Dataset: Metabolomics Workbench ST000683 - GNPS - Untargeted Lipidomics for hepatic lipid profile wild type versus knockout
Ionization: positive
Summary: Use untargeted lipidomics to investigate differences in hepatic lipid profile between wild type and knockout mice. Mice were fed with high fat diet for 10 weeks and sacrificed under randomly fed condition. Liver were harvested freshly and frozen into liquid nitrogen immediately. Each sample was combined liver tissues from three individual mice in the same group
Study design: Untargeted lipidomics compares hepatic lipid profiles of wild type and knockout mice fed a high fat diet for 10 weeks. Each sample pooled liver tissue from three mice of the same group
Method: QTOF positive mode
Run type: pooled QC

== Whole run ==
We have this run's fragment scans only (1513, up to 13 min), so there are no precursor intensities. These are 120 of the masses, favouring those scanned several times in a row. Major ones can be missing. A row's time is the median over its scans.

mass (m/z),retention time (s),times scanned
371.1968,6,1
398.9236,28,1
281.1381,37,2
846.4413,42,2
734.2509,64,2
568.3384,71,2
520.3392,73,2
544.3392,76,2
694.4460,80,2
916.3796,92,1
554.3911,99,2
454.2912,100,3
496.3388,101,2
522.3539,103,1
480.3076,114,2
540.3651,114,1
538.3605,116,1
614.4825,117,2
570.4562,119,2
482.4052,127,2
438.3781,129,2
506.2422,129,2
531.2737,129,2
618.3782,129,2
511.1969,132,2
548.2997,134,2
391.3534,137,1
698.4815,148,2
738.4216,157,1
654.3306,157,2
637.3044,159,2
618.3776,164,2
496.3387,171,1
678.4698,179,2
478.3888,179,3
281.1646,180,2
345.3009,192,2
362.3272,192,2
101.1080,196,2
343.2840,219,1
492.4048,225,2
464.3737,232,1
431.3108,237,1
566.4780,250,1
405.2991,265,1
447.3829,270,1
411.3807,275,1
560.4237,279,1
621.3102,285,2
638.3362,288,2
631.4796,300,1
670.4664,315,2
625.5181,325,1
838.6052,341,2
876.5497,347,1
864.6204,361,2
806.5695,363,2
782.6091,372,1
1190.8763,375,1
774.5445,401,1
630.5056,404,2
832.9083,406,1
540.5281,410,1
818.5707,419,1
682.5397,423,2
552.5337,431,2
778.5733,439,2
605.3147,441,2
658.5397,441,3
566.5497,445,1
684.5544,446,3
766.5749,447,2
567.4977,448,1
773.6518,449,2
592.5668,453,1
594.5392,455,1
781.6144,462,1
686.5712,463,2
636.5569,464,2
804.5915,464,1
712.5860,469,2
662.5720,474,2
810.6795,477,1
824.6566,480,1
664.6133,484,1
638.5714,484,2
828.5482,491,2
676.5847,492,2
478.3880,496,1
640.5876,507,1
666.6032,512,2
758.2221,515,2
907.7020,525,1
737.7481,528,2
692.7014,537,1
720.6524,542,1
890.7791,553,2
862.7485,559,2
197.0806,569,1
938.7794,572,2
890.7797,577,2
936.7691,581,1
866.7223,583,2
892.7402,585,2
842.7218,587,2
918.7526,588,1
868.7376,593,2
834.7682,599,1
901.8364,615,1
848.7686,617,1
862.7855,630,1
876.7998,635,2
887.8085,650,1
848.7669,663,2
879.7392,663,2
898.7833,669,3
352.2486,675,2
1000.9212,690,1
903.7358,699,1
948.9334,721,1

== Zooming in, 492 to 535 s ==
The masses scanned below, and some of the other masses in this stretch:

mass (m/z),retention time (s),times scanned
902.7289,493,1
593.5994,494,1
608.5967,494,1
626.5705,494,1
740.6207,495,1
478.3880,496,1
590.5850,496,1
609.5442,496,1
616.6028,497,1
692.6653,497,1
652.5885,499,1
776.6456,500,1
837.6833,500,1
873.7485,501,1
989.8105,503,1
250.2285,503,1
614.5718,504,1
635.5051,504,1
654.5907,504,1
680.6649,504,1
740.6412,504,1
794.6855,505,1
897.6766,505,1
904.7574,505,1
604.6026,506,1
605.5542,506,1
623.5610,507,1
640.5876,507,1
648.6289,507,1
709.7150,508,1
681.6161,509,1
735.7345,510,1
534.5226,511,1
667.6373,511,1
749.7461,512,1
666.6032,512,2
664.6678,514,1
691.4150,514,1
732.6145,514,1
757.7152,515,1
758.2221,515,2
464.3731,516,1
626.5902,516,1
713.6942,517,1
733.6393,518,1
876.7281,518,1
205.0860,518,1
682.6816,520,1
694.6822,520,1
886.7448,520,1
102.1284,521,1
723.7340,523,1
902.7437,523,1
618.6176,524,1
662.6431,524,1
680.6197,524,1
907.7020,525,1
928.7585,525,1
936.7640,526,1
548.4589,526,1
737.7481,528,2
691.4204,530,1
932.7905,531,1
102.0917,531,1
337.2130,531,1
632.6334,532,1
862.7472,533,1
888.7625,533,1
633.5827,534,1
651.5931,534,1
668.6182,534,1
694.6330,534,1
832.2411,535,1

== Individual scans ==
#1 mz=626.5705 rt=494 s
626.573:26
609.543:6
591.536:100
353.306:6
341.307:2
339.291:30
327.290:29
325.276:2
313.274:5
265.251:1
[M+NH4]+ of DG 17:0_18:1, C38H72O5 (rule-based lipid annotation). Double-bond positions are not determined.
Peak formulas, by exact mass: m/z 313.274 C19H37O3+; m/z 327.290 C20H39O3+; m/z 339.291 C21H39O3+; m/z 353.306 C22H41O3+; m/z 591.536 C38H71O4+; m/z 609.543 C38H73O5+; m/z 626.573 precursor

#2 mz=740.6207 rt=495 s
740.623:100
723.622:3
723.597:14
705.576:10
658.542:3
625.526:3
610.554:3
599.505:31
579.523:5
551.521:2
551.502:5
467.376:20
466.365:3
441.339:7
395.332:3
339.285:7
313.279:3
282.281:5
Neutral losses: NH3 to 723.597. Formula candidates: C47H82NO5+ 0.45.

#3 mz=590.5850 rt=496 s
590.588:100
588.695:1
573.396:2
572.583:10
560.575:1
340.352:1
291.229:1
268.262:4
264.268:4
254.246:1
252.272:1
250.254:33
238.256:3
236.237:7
A weak lead: Cer 39:1;O2, C39H77NO3, [M+H-H2O]+. (p = 0.54).
Peak formulas, by exact mass: m/z 236.237 C16H30N+; m/z 250.254 C17H32N+; m/z 264.268 C18H34N+; m/z 268.262 C17H34NO+; m/z 590.588 precursor

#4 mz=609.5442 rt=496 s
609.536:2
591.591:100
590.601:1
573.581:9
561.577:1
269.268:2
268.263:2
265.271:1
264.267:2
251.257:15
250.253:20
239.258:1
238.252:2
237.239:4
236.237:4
Elutes with scan 1, and together they fit one molecule, C38H72O5, as [M+NH4]+ there and [M+H]+ here. The ion is then C38H73O5+.

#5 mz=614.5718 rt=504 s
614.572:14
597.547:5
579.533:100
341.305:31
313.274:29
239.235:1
[M+NH4]+ of DG 16:0_18:0, C37H72O5 (rule-based lipid annotation). Branching and the place of the chain on the backbone are not determined.
Peak formulas, by exact mass: m/z 313.274 C19H37O3+; m/z 341.305 C21H41O3+; m/z 579.533 C37H71O4+; m/z 597.547 C37H73O5+; m/z 614.572 precursor

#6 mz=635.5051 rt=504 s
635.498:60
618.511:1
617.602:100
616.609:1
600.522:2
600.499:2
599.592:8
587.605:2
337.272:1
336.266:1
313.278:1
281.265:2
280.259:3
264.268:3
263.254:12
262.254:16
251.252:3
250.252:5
Comes out with scan 5, and together they fit one molecule, C37H72O5, as [M+NH4]+ there and [M+K]+ here. So this ion is probably C37H72KO5+.

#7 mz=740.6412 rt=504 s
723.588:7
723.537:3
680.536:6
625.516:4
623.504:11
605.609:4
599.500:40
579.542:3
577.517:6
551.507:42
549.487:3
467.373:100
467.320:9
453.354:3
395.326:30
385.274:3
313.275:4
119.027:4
Ion formula probably C44H86NO7+.
Peak formulas, by exact mass: m/z 313.275 C19H37O3+; m/z 467.373 C28H51O5+; m/z 551.507 C35H67O4+; m/z 577.517 C37H69O4+

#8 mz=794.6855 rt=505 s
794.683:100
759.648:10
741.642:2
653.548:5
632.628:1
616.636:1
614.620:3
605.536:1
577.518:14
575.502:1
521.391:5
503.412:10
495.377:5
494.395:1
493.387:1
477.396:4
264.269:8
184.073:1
Ion formula probably C48H92NO7+. (p = 0.54).
Peak formulas, by exact mass: m/z 264.269 C18H34N+; m/z 477.396 C30H53O4+; m/z 493.387 C30H53O5+; m/z 575.502 C37H67O4+; m/z 577.518 C37H69O4+; m/z 605.536 C35H73O7+; m/z 614.620 C42H80NO+; m/z 616.636 C42H82NO+; m/z 741.642 C48H85O5+; m/z 759.648 C48H87O6+; m/z 794.683 precursor

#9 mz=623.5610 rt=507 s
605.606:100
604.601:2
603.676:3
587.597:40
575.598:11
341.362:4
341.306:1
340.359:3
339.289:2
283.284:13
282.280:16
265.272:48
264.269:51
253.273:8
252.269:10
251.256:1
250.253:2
Ion formula probably C39H75O5+. Much of the strong signal is not assigned to this ion.

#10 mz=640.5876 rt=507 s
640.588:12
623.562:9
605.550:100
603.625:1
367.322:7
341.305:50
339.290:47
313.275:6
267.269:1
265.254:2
Level 3: DG 18:0_18:1 | C39H74O5 | [M+NH4]+.
Peak formulas, by exact mass: m/z 313.275 C19H37O3+; m/z 339.290 C21H39O3+; m/z 341.305 C21H41O3+; m/z 367.322 C23H43O3+; m/z 605.550 C39H73O4+; m/z 623.562 C39H75O5+; m/z 640.588 precursor

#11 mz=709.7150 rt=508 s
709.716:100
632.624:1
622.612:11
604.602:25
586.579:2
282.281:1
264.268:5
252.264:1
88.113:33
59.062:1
Small ions: 88.113 C5H14N+. Formula candidates: C45H93N2O3+ 0.15.

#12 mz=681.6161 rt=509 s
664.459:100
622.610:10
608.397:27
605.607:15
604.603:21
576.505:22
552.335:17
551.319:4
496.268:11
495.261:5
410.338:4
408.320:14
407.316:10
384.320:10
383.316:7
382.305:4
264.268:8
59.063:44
Ion formula probably C41H81N2O5+. Another ion of the same compound would help confirm this.

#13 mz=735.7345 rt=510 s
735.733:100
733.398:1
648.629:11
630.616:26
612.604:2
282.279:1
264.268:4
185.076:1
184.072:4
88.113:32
Small ions: 88.113 C5H14N+. Formula candidates: C47H95N2O3+ 0.17.

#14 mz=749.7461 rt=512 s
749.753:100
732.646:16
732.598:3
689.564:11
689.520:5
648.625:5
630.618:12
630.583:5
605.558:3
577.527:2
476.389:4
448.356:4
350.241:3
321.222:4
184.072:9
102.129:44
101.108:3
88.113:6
Small ions: 102.129 C6H16N+, 101.108 C5H13N2+, 88.113 C5H14N+.

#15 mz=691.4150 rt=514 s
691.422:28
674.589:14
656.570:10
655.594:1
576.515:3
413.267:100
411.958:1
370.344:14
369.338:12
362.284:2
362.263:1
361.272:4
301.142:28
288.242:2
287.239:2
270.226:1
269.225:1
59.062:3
Ion formula probably C40H60NaO8+. This scan alone may not settle the call. (p = 0.69).
Peak formulas, by exact mass: m/z 369.338 C23H45O3+; m/z 691.422 precursor

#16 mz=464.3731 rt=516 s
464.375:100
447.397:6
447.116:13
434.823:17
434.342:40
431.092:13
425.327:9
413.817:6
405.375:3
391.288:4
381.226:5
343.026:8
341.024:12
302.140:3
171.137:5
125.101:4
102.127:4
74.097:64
Ion formula probably C28H50NO4+. This scan alone may not settle the call. (p = 0.71).
Peak formulas, by exact mass: m/z 74.097 C4H12N+; m/z 102.127 C6H16N+; m/z 391.288 C24H39O4+; m/z 405.375 C27H49O2+; m/z 464.375 precursor

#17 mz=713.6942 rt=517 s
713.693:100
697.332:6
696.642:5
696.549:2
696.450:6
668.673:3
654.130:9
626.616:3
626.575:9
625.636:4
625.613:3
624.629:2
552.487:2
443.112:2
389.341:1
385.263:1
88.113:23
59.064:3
Neutral losses: CH3NO to 668.673. Small ions: 88.113 C5H14N+.

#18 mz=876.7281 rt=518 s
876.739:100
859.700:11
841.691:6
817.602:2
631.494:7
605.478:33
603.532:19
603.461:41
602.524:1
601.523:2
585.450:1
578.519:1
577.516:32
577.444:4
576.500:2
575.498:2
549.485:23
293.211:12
Ion formula probably C53H98NO8+.
Peak formulas, by exact mass: m/z 293.211 C18H29O3+; m/z 549.485 C35H65O4+; m/z 577.444 C35H61O6+; m/z 577.516 C37H69O4+; m/z 601.523 C39H69O4+; m/z 603.461 C37H63O6+; m/z 603.532 C39H71O4+; m/z 605.478 C37H65O6+; m/z 631.494 C39H67O6+; m/z 841.691 C53H93O7+; m/z 859.700 C53H95O8+; m/z 876.739 precursor

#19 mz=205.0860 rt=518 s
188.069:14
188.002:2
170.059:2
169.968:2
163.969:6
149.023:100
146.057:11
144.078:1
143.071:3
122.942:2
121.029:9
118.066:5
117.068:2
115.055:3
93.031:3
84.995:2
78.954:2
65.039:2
Tentatively Monobutyl phthalate, CCCCOC(=O)c1ccccc1C(=O)O or a related isomer (C12H14O4, [M+H-H2O]+). (p = 0.63). Class: Benzene and substituted derivatives.
Peak formulas, by exact mass: m/z 121.029 C7H5O2+; m/z 149.023 C8H5O3+
Structure candidates for C12H14O4 [M+H-H2O]+, most likely first: Monobutyl phthalate, CCCCOC(=O)c1ccccc1C(=O)O: 0.36; other: 0.64

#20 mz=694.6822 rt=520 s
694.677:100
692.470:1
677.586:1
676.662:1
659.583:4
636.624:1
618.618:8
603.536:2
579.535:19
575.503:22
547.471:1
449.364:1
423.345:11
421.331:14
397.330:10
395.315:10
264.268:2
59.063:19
Likely inorganic or metal-containing ion. This scan alone may not settle the call. (p = 0.78)

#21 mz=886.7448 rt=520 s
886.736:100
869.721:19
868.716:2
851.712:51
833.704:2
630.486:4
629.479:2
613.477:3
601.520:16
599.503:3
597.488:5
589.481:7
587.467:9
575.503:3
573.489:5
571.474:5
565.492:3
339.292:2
Neutral losses: NH3 to 869.721, H2O + NH3 to 851.712.

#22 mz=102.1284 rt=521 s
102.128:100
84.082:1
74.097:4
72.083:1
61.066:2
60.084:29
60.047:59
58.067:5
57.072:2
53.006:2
Ion formula probably C6H16N+. Possibly formed in the source.

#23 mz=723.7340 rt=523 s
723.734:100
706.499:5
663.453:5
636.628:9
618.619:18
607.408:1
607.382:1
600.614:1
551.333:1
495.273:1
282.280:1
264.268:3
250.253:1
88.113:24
Small ions: 88.113 C5H14N+. Formula candidates: C46H95N2O3+ 0.27.

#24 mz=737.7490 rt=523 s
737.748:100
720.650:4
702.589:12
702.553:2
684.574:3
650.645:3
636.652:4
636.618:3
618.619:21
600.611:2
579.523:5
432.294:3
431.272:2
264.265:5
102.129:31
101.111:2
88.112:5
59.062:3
Small ions: 102.129 C6H16N+, 88.112 C5H14N+, 59.062 C2H7N2+.

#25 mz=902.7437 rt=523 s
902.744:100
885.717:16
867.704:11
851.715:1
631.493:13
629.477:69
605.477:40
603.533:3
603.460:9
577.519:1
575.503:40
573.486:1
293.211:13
Ion formula probably C55H100NO8+.
Peak formulas, by exact mass: m/z 293.211 C18H29O3+; m/z 575.503 C37H67O4+; m/z 603.460 C37H63O6+; m/z 603.533 C39H71O4+; m/z 605.477 C37H65O6+; m/z 629.477 C39H65O6+; m/z 631.493 C39H67O6+; m/z 867.704 C55H95O7+; m/z 885.717 C55H97O8+; m/z 902.744 precursor

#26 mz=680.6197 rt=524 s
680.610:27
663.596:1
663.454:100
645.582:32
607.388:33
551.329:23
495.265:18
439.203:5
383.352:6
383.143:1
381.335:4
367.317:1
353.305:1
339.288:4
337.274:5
Ion formula probably C42H82NO5+. Much of the strong signal is not assigned to this ion.

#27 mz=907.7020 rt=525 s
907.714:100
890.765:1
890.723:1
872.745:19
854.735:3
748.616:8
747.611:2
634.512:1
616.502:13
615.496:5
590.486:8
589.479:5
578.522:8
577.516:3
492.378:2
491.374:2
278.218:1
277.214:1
Ion formula C55H96NaO8+; adduct and structure open. (p = 0.96) Class: Glycerolipids. Another ion of the same compound would help confirm this.

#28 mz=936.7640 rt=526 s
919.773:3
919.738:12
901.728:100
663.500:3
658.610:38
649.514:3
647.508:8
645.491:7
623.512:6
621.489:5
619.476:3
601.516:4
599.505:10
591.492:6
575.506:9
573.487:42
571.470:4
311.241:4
Neutral losses: NH3 to 919.738, H2O + NH3 to 901.728.

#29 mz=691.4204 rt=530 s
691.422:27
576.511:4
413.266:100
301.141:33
Ion formula probably C40H60NaO8+. This scan alone may not settle the call. (p = 0.53)

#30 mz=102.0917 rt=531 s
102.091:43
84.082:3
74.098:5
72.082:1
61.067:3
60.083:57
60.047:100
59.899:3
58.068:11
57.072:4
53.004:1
Ion formula probably C5H12NO+.

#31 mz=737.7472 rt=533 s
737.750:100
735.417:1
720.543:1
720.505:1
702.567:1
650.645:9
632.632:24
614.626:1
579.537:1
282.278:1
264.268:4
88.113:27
Small ions: 88.113 C5H14N+. Formula candidates: C47H97N2O3+ 0.40.

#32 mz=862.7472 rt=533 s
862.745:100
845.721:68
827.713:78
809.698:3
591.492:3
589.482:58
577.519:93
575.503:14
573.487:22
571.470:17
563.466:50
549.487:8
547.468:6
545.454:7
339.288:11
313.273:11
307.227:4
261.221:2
Ion C53H100NO7+, likely [M+NH4]+ of C53H96O7; structure open. (p = 0.92). Class: Glycerolipids.
Peak formulas, by exact mass: m/z 307.227 C19H31O3+; m/z 313.273 C19H37O3+; m/z 339.288 C21H39O3+; m/z 545.454 C35H61O4+; m/z 549.487 C35H65O4+; m/z 563.466 C35H63O5+; m/z 573.487 C37H65O4+; m/z 575.503 C37H67O4+; m/z 577.519 C37H69O4+; m/z 589.482 C37H65O5+; m/z 827.713 C53H95O6+; m/z 845.721 C53H97O7+; m/z 862.745 precursor

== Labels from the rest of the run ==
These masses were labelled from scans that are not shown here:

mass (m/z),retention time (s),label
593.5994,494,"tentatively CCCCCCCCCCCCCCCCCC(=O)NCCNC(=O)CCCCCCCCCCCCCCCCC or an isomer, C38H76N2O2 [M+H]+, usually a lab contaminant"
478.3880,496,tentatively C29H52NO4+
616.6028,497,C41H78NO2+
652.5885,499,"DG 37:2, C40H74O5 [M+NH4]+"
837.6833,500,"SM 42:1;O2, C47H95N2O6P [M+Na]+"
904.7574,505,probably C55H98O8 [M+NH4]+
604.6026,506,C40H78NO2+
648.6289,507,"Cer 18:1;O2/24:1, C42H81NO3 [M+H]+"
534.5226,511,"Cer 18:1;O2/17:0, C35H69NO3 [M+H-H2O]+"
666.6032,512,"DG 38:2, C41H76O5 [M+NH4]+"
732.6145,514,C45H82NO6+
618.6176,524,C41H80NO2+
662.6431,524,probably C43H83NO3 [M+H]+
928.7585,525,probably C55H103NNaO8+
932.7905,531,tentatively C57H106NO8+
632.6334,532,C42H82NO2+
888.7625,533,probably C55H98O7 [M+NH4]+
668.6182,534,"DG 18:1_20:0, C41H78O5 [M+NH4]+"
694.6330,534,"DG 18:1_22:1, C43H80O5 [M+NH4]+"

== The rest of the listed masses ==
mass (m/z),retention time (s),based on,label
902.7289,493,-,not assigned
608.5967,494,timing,probably [M+H]+ of the molecule that gives 590.5850 (tentatively Cer 39:1;O2)
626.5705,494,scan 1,"DG 17:0_18:1, C38H72O5 [M+NH4]+"
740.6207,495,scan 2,not assigned
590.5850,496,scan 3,"tentatively Cer 39:1;O2, C39H77NO3 [M+H-H2O]+"
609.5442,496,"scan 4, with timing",probably [M+H]+ of the molecule that gives 626.5705 (DG 17:0_18:1)
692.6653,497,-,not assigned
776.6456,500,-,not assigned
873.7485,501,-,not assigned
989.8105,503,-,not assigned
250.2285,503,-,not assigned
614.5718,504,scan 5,"DG 16:0_18:0, C37H72O5 [M+NH4]+"
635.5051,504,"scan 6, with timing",probably [M+K]+ of the molecule that gives 614.5718 (DG 16:0_18:0)
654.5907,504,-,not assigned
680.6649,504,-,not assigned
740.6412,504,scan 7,tentatively C44H86NO7+
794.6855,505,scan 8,tentatively C48H92NO7+
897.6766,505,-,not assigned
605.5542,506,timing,probably [M+H-H2O]+ of the molecule that gives 640.5876 (DG 18:0_18:1)
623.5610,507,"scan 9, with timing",probably [M+H]+ of the molecule that gives 640.5876 (DG 18:0_18:1)
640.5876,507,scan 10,"DG 18:0_18:1, C39H74O5 [M+NH4]+"
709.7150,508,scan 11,not assigned
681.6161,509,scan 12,tentatively C41H81N2O5+
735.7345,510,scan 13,not assigned
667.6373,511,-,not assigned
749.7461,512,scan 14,not assigned
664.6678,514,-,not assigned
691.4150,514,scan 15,tentatively C40H60NaO8+
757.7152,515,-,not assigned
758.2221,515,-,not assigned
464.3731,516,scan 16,tentatively C28H50NO4+
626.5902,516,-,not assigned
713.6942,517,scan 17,not assigned
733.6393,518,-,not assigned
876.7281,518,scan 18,tentatively C53H98NO8+
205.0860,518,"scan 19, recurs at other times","tentatively Monobutyl phthalate or an isomer, C12H14O4 [M+H-H2O]+, usually a lab contaminant (perhaps background, or a peak's tail)"
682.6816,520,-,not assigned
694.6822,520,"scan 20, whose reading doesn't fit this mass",not assigned
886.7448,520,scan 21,not assigned
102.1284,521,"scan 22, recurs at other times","tentatively C6H16N+ (perhaps background, or a peak's tail)"
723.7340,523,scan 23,not assigned
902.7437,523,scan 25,tentatively C55H100NO8+
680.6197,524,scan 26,tentatively C42H82NO5+ (the spectrum may be mixed)
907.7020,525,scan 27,probably C55H96NaO8+
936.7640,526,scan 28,not assigned
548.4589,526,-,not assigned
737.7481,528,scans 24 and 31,not assigned
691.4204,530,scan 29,tentatively C40H60NaO8+
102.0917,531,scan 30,tentatively C5H12NO+
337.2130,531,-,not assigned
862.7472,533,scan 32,probably C53H96O7 [M+NH4]+
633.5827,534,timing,probably [M+H-H2O]+ of the molecule that gives 668.6182 (DG 18:1_20:0)
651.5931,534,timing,probably [M+H]+ of the molecule that gives 668.6182 (DG 18:1_20:0)
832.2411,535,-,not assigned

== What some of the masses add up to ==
- At 494 s, 2 masses probably come from one molecule, DG 17:0_18:1 (C38H72O5): 626.5705 [M+NH4]+ and 609.5442 [M+H]+.
- At 496 s, 2 masses probably come from one molecule, tentatively Cer 39:1;O2 (C39H77NO3): 590.5850 [M+H-H2O]+ and 608.5967 [M+H]+.
- At 504 s, 2 masses probably come from one molecule, DG 16:0_18:0 (C37H72O5): 614.5718 [M+NH4]+ and 635.5051 [M+K]+.
- At 507 s, 3 masses probably come from one molecule, DG 18:0_18:1 (C39H74O5): 640.5876 [M+NH4]+, 623.5610 [M+H]+ and 605.5542 [M+H-H2O]+.
- At 534 s, 3 masses probably come from one molecule, DG 18:1_20:0 (C41H78O5): 668.6182 [M+NH4]+, 651.5931 [M+H]+ and 633.5827 [M+H-H2O]+.